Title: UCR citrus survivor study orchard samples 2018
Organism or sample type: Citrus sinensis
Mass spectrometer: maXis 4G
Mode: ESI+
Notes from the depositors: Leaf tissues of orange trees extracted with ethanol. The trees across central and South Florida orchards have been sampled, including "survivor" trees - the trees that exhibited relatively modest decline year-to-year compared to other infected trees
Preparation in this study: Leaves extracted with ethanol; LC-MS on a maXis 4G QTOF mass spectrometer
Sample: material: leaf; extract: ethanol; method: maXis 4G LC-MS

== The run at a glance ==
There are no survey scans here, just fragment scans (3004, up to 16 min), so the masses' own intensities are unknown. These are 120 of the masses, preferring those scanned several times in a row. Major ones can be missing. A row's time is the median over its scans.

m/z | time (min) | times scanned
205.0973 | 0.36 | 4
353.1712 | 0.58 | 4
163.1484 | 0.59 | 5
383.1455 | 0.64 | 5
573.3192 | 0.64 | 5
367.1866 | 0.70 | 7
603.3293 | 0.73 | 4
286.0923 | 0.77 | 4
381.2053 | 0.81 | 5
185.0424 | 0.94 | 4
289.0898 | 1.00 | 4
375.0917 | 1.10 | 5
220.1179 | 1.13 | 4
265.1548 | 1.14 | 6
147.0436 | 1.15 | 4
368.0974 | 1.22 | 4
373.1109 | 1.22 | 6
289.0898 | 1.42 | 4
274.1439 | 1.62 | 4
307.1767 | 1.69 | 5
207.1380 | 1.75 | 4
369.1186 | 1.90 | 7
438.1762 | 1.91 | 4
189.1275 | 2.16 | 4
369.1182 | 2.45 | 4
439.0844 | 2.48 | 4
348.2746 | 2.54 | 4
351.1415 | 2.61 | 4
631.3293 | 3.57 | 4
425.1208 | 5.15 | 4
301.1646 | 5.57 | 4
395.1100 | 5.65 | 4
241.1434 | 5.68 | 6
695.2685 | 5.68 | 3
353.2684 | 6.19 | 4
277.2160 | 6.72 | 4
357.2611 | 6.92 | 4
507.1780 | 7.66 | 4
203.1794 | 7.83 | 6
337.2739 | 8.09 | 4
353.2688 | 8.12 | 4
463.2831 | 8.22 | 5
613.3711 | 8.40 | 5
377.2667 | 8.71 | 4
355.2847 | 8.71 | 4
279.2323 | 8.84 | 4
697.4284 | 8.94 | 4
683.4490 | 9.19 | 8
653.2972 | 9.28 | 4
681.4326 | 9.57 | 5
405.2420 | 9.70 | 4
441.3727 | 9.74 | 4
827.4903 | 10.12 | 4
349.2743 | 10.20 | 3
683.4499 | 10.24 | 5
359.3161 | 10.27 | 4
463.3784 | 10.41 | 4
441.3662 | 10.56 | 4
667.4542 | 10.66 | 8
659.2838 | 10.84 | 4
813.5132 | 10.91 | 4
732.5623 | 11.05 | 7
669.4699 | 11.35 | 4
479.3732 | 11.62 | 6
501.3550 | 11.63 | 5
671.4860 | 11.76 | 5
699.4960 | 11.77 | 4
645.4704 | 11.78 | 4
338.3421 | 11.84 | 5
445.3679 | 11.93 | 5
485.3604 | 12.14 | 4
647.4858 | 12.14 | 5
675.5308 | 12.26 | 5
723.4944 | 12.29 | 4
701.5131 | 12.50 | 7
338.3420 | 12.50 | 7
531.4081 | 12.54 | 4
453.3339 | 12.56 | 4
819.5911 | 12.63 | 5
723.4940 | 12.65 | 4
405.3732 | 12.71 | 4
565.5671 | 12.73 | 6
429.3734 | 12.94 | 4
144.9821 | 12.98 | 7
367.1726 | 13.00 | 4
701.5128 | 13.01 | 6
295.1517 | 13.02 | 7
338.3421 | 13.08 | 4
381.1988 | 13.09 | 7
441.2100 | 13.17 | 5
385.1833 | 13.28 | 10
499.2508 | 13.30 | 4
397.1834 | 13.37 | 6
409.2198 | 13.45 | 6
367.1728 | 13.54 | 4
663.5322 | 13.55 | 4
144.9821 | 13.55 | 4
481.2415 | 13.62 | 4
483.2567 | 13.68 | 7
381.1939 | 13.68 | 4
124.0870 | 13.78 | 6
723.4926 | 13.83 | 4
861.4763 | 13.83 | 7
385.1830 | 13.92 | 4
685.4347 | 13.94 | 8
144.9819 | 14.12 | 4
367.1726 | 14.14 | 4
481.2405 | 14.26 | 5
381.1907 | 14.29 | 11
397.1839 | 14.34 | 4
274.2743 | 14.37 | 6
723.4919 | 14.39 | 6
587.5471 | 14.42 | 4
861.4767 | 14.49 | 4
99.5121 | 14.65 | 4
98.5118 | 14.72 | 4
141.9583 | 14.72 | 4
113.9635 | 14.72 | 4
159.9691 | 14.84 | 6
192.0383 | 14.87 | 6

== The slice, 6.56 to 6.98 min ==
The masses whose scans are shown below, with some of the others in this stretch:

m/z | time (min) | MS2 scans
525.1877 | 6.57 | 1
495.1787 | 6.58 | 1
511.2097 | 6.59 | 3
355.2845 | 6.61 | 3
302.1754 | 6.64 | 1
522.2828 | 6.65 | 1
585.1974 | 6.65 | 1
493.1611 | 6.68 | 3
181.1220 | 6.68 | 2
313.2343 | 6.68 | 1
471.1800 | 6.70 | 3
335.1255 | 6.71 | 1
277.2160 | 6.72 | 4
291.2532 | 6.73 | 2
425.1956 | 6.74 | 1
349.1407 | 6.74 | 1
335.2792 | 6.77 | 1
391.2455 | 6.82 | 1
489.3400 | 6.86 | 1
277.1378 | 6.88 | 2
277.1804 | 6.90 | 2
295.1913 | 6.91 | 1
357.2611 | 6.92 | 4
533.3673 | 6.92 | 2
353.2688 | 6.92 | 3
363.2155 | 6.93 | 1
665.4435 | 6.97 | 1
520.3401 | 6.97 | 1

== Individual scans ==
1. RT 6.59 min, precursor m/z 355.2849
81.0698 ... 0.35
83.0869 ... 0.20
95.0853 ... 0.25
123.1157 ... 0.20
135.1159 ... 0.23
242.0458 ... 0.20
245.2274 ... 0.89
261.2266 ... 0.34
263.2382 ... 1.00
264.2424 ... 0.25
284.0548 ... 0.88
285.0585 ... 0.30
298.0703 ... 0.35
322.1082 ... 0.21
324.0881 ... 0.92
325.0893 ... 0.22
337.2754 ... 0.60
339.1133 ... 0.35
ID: Ion formula C21H39O4+; adduct and structure open. This scan alone may not settle the call.

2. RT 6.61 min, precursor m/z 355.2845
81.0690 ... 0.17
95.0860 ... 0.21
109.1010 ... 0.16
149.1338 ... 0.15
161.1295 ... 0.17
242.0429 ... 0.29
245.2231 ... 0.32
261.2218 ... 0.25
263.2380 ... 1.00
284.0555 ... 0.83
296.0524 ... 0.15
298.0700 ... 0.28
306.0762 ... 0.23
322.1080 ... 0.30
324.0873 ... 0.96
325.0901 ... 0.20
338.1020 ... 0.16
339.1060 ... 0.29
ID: Ion formula C21H39O4+; adduct and structure open.

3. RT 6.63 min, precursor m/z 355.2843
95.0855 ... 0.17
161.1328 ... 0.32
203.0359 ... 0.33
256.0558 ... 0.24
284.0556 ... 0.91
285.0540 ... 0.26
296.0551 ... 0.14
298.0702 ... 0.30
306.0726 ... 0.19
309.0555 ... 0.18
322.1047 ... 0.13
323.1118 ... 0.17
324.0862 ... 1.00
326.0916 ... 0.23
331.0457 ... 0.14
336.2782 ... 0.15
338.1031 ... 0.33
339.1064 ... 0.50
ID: Best ion formula, uncertain: C21H39O4+.

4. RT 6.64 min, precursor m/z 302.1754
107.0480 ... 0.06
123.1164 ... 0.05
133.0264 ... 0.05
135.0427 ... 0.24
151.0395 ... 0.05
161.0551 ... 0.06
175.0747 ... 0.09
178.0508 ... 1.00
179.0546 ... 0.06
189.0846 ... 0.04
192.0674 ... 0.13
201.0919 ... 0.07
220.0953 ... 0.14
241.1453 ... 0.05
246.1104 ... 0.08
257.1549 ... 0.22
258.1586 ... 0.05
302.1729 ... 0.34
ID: Best ion formula, uncertain: C18H24NO3+. This scan alone may not settle the call.

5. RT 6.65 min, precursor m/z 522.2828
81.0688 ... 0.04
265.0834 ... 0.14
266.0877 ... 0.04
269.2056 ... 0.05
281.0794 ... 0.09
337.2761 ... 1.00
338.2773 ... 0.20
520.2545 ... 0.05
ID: Best ion formula, uncertain: C24H45NO9P+. This scan alone may not settle the call.

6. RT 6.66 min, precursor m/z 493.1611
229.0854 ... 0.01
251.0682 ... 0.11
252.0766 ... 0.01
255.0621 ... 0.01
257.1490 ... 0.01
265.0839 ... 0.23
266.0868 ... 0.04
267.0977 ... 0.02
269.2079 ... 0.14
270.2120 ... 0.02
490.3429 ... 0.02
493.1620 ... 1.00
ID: Likely formula C29H26O6 ([M+Na]+, ion C29H26NaO6+). Confidence 0.77.
Peaks: 229.0854 C14H13O3+; 251.0682 C14H12NaO3+; 255.0621 C13H12NaO4+; 265.0839 C15H14NaO3+; 493.1620 C29H26NaO6+ precursor

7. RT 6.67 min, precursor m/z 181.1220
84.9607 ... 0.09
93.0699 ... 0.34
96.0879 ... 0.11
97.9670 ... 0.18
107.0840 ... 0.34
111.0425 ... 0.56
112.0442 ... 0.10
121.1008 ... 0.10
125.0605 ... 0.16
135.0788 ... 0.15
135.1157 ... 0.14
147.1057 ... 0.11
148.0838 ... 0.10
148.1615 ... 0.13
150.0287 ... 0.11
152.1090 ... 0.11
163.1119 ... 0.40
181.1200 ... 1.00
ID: Losses from the precursor: H2O to 163.1119, CH2O2 to 135.1157, C4H8 to 125.0605, C2H4O2 to 121.1008. Fragments with one fitting formula: 163.1119 C11H15O+, 121.1008 C9H13+, 93.0699 C7H9+.

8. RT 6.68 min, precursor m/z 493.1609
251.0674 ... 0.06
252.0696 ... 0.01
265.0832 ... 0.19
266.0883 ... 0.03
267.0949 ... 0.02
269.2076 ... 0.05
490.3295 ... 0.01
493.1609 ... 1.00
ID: Likely formula C29H26O6 ([M+Na]+, ion C29H26NaO6+). Confidence 0.81. Likely class: Coumarins and derivatives.
Peaks: 251.0674 C14H12NaO3+; 265.0832 C15H14NaO3+; 493.1609 C29H26NaO6+ precursor

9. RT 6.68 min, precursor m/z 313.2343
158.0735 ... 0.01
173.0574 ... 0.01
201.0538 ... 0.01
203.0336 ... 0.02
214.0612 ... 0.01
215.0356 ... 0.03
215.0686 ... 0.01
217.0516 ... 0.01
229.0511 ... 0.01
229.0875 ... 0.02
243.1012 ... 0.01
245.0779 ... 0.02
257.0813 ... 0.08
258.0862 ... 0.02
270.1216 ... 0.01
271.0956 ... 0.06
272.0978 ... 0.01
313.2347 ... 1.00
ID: Ion formula C16H34NaO4+; adduct and structure open. This ion alone may not settle the call.

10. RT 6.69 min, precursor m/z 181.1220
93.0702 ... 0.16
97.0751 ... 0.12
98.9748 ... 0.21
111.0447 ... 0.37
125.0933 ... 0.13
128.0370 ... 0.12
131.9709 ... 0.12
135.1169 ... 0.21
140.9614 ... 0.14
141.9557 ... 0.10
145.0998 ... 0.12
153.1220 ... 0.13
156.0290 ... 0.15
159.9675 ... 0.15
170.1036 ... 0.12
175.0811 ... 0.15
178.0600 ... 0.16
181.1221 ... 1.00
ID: Likely formula C11H16O2 ([M+H]+, ion C11H17O2+).

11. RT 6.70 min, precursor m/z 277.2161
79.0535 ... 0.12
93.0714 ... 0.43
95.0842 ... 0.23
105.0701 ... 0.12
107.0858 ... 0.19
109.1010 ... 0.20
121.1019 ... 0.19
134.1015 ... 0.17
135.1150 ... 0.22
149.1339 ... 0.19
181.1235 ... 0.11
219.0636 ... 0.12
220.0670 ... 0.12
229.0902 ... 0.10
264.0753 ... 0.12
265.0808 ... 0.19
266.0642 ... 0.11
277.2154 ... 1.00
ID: Ion formula C18H29O2+; adduct and structure open.

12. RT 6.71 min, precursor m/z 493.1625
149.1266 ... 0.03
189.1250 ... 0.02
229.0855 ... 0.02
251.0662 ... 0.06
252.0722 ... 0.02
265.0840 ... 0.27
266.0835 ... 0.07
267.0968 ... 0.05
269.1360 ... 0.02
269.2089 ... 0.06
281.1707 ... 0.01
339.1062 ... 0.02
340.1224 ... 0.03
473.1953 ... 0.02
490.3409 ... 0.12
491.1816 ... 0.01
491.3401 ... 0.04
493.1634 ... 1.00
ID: Best ion formula, uncertain: C29H26NaO6+. This scan alone may not settle the call.

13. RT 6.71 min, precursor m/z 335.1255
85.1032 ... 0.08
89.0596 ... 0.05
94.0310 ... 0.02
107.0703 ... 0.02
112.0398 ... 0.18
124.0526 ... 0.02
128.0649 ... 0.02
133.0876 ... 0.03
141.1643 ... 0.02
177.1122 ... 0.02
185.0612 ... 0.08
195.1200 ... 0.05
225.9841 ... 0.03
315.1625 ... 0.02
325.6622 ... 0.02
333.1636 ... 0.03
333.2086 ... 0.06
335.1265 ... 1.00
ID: Best ion formula, uncertain: C19H20NaO4+. This ion alone may not settle the call.

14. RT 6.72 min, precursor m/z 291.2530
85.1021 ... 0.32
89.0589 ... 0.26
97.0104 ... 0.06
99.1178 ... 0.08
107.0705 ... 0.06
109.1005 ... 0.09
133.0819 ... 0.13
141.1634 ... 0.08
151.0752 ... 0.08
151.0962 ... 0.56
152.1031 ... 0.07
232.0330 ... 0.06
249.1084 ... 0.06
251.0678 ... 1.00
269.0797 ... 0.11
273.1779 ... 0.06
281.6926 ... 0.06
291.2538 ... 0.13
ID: Likely formula C16H34O4 ([M+H]+, ion C16H35O4+).

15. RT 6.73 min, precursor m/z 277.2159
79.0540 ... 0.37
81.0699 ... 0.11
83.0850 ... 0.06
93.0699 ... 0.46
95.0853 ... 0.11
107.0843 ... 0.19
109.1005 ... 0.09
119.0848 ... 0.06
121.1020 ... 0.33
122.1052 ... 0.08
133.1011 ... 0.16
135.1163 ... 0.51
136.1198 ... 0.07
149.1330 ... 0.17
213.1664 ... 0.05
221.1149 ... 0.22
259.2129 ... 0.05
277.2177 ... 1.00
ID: Formula candidates: C18H29O2+ 0.61. Assuming C18H29O2+: assigned product ions: 149.1330 C11H17+, 135.1163 C10H15+, 133.1011 C10H13+, 121.1020 C9H13+, 119.0848 C9H11+, 109.1005 C8H13+, 95.0853 C7H11+, 93.0699 C7H9+, 83.0850 C6H11+, 81.0699 C6H9+, 79.0540 C6H7+.

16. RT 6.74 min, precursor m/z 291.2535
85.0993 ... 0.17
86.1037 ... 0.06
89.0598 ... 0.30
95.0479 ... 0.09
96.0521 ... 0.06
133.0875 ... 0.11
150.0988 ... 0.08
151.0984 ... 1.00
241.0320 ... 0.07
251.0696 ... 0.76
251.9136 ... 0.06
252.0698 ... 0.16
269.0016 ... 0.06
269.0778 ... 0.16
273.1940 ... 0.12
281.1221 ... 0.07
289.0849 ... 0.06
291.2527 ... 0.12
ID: Best ion formula, uncertain: C16H35O4+. Much of the strong signal is not assigned to this ion.

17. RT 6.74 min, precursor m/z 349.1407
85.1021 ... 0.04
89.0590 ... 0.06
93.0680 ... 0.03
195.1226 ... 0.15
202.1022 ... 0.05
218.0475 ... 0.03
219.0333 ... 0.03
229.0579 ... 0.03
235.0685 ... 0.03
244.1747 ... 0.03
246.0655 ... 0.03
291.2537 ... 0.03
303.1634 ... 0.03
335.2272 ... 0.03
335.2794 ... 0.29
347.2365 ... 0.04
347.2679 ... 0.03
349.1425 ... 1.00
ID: Ion formula C20H22NaO4+; adduct and structure open. This ion alone may not settle the call.

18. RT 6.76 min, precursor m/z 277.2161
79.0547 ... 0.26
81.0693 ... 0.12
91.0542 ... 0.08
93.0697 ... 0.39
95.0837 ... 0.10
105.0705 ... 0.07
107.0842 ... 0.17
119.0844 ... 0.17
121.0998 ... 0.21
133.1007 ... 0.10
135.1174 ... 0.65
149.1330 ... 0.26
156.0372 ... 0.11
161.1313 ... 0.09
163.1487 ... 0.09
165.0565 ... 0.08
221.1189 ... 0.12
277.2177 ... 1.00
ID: Fragments with one fitting formula: 149.1330 C11H17+, 133.1007 C10H13+, 93.0697 C7H9+, 91.0542 C7H7+, 81.0693 C6H9+, 79.0547 C6H7+.

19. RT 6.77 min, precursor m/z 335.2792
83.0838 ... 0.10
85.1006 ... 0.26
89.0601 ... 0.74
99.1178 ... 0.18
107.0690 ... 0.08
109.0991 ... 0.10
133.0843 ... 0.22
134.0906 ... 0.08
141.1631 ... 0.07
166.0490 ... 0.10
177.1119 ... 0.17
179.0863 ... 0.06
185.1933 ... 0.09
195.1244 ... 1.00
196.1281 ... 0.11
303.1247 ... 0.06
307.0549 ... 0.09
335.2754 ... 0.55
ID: Fragments with one fitting formula: 141.1631 C10H21+, 89.0601 C4H9O2+, 85.1006 C6H13+.

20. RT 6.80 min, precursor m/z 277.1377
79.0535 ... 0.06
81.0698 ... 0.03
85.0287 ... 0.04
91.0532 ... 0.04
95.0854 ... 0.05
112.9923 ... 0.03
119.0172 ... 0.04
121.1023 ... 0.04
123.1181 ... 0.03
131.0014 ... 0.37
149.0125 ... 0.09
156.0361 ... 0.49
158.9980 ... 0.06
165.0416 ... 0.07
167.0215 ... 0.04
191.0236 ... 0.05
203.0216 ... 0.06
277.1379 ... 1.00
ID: Fragments with one fitting formula: 95.0854 C7H11+, 85.0287 C4H5O2+, 81.0698 C6H9+, 79.0535 C6H7+.

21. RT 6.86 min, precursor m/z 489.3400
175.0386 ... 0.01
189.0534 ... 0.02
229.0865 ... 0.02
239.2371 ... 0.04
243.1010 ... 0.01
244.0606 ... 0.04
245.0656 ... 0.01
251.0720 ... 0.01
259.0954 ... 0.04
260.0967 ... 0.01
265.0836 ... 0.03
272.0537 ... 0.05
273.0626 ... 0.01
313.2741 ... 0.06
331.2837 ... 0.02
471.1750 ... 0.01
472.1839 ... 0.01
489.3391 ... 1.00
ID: Best ion formula, uncertain: C24H50NaO8+. This ion alone may not settle the call.

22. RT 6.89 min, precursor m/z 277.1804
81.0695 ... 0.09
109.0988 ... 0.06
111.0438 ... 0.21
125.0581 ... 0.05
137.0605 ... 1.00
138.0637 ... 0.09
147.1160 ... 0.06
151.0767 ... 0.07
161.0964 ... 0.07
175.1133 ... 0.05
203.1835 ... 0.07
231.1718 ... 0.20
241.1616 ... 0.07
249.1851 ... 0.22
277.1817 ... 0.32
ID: Ion formula C17H25O3+; adduct and structure open. This scan alone may not settle the call. Confidence 0.95.
Peaks: 81.0695 C6H9+; 111.0438 C6H7O2+; 137.0605 C8H9O2+; 147.1160 C11H15+; 161.0964 C11H13O+; 249.1851 C16H25O2+ (loss of CO); 277.1817 C17H25O3+ precursor

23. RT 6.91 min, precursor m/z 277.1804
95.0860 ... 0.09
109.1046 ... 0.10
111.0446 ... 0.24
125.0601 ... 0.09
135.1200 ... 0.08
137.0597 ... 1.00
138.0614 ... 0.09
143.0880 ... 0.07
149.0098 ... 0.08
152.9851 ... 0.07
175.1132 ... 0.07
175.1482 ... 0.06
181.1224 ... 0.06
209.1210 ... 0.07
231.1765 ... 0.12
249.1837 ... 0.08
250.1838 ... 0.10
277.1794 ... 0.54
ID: Best ion formula, uncertain: C17H25O3+. Confidence 0.87.
Ranked candidates for C17H24O3 [M+H]+: shogaol, CCCCCC=CC(=O)CCc1ccc(O)c(OC)c1: 0.10; other: 0.90
Peaks: 95.0860 C7H11+; 111.0446 C6H7O2+; 125.0601 C7H9O2+; 137.0597 C8H9O2+; 175.1482 C13H19+; 181.1224 C11H17O2+ (loss of C6H8O); 249.1837 C16H25O2+ (loss of CO); 277.1794 C17H25O3+ precursor

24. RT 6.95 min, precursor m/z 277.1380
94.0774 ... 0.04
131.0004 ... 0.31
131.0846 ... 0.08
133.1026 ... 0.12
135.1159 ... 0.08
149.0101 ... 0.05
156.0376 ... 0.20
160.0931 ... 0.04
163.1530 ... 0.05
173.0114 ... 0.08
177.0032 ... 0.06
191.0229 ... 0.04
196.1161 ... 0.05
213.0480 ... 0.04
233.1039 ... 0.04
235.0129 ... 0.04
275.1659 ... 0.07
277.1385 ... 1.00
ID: Unknown.

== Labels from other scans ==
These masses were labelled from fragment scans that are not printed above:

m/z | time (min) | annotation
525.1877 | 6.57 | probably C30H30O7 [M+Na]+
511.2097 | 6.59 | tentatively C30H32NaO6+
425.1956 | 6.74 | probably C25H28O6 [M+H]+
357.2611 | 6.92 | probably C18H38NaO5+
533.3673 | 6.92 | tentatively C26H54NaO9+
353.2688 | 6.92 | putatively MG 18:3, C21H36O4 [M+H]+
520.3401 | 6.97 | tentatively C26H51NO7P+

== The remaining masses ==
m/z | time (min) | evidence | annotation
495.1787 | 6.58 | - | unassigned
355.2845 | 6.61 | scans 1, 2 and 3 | probably C21H39O4+
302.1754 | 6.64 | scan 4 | tentatively C18H24NO3+
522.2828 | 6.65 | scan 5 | tentatively C24H45NO9P+
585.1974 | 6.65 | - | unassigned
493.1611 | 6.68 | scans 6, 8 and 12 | probably C29H26O6 [M+Na]+
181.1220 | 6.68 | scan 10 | probably C11H16O2 [M+H]+
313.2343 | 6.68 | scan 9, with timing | probably [M+Na]+ of the molecule that gives 291.2532 (C16H34O4)
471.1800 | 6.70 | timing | probably [M+H]+ of the molecule that gives 493.1611 (C29H26O6)
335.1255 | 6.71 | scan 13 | tentatively C19H20NaO4+
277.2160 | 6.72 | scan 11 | probably C18H29O2+
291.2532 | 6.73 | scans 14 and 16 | probably C16H34O4 [M+H]+
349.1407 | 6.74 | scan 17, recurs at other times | probably C20H22NaO4+ (perhaps background, or a peak's tail)
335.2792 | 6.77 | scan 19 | unassigned
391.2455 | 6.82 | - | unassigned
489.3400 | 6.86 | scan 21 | tentatively C24H50NaO8+
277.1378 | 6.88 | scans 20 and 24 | unassigned
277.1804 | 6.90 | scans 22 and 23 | probably C17H25O3+
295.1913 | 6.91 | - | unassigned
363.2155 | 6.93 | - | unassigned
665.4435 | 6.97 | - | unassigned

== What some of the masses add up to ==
- At 6.68 min, 2 masses probably come from one molecule, C29H26O6: 493.1611 [M+Na]+ and 471.1800 [M+H]+.
- At 6.73 min, 2 masses probably come from one molecule, C16H34O4: 291.2532 [M+H]+ and 313.2343 [M+Na]+.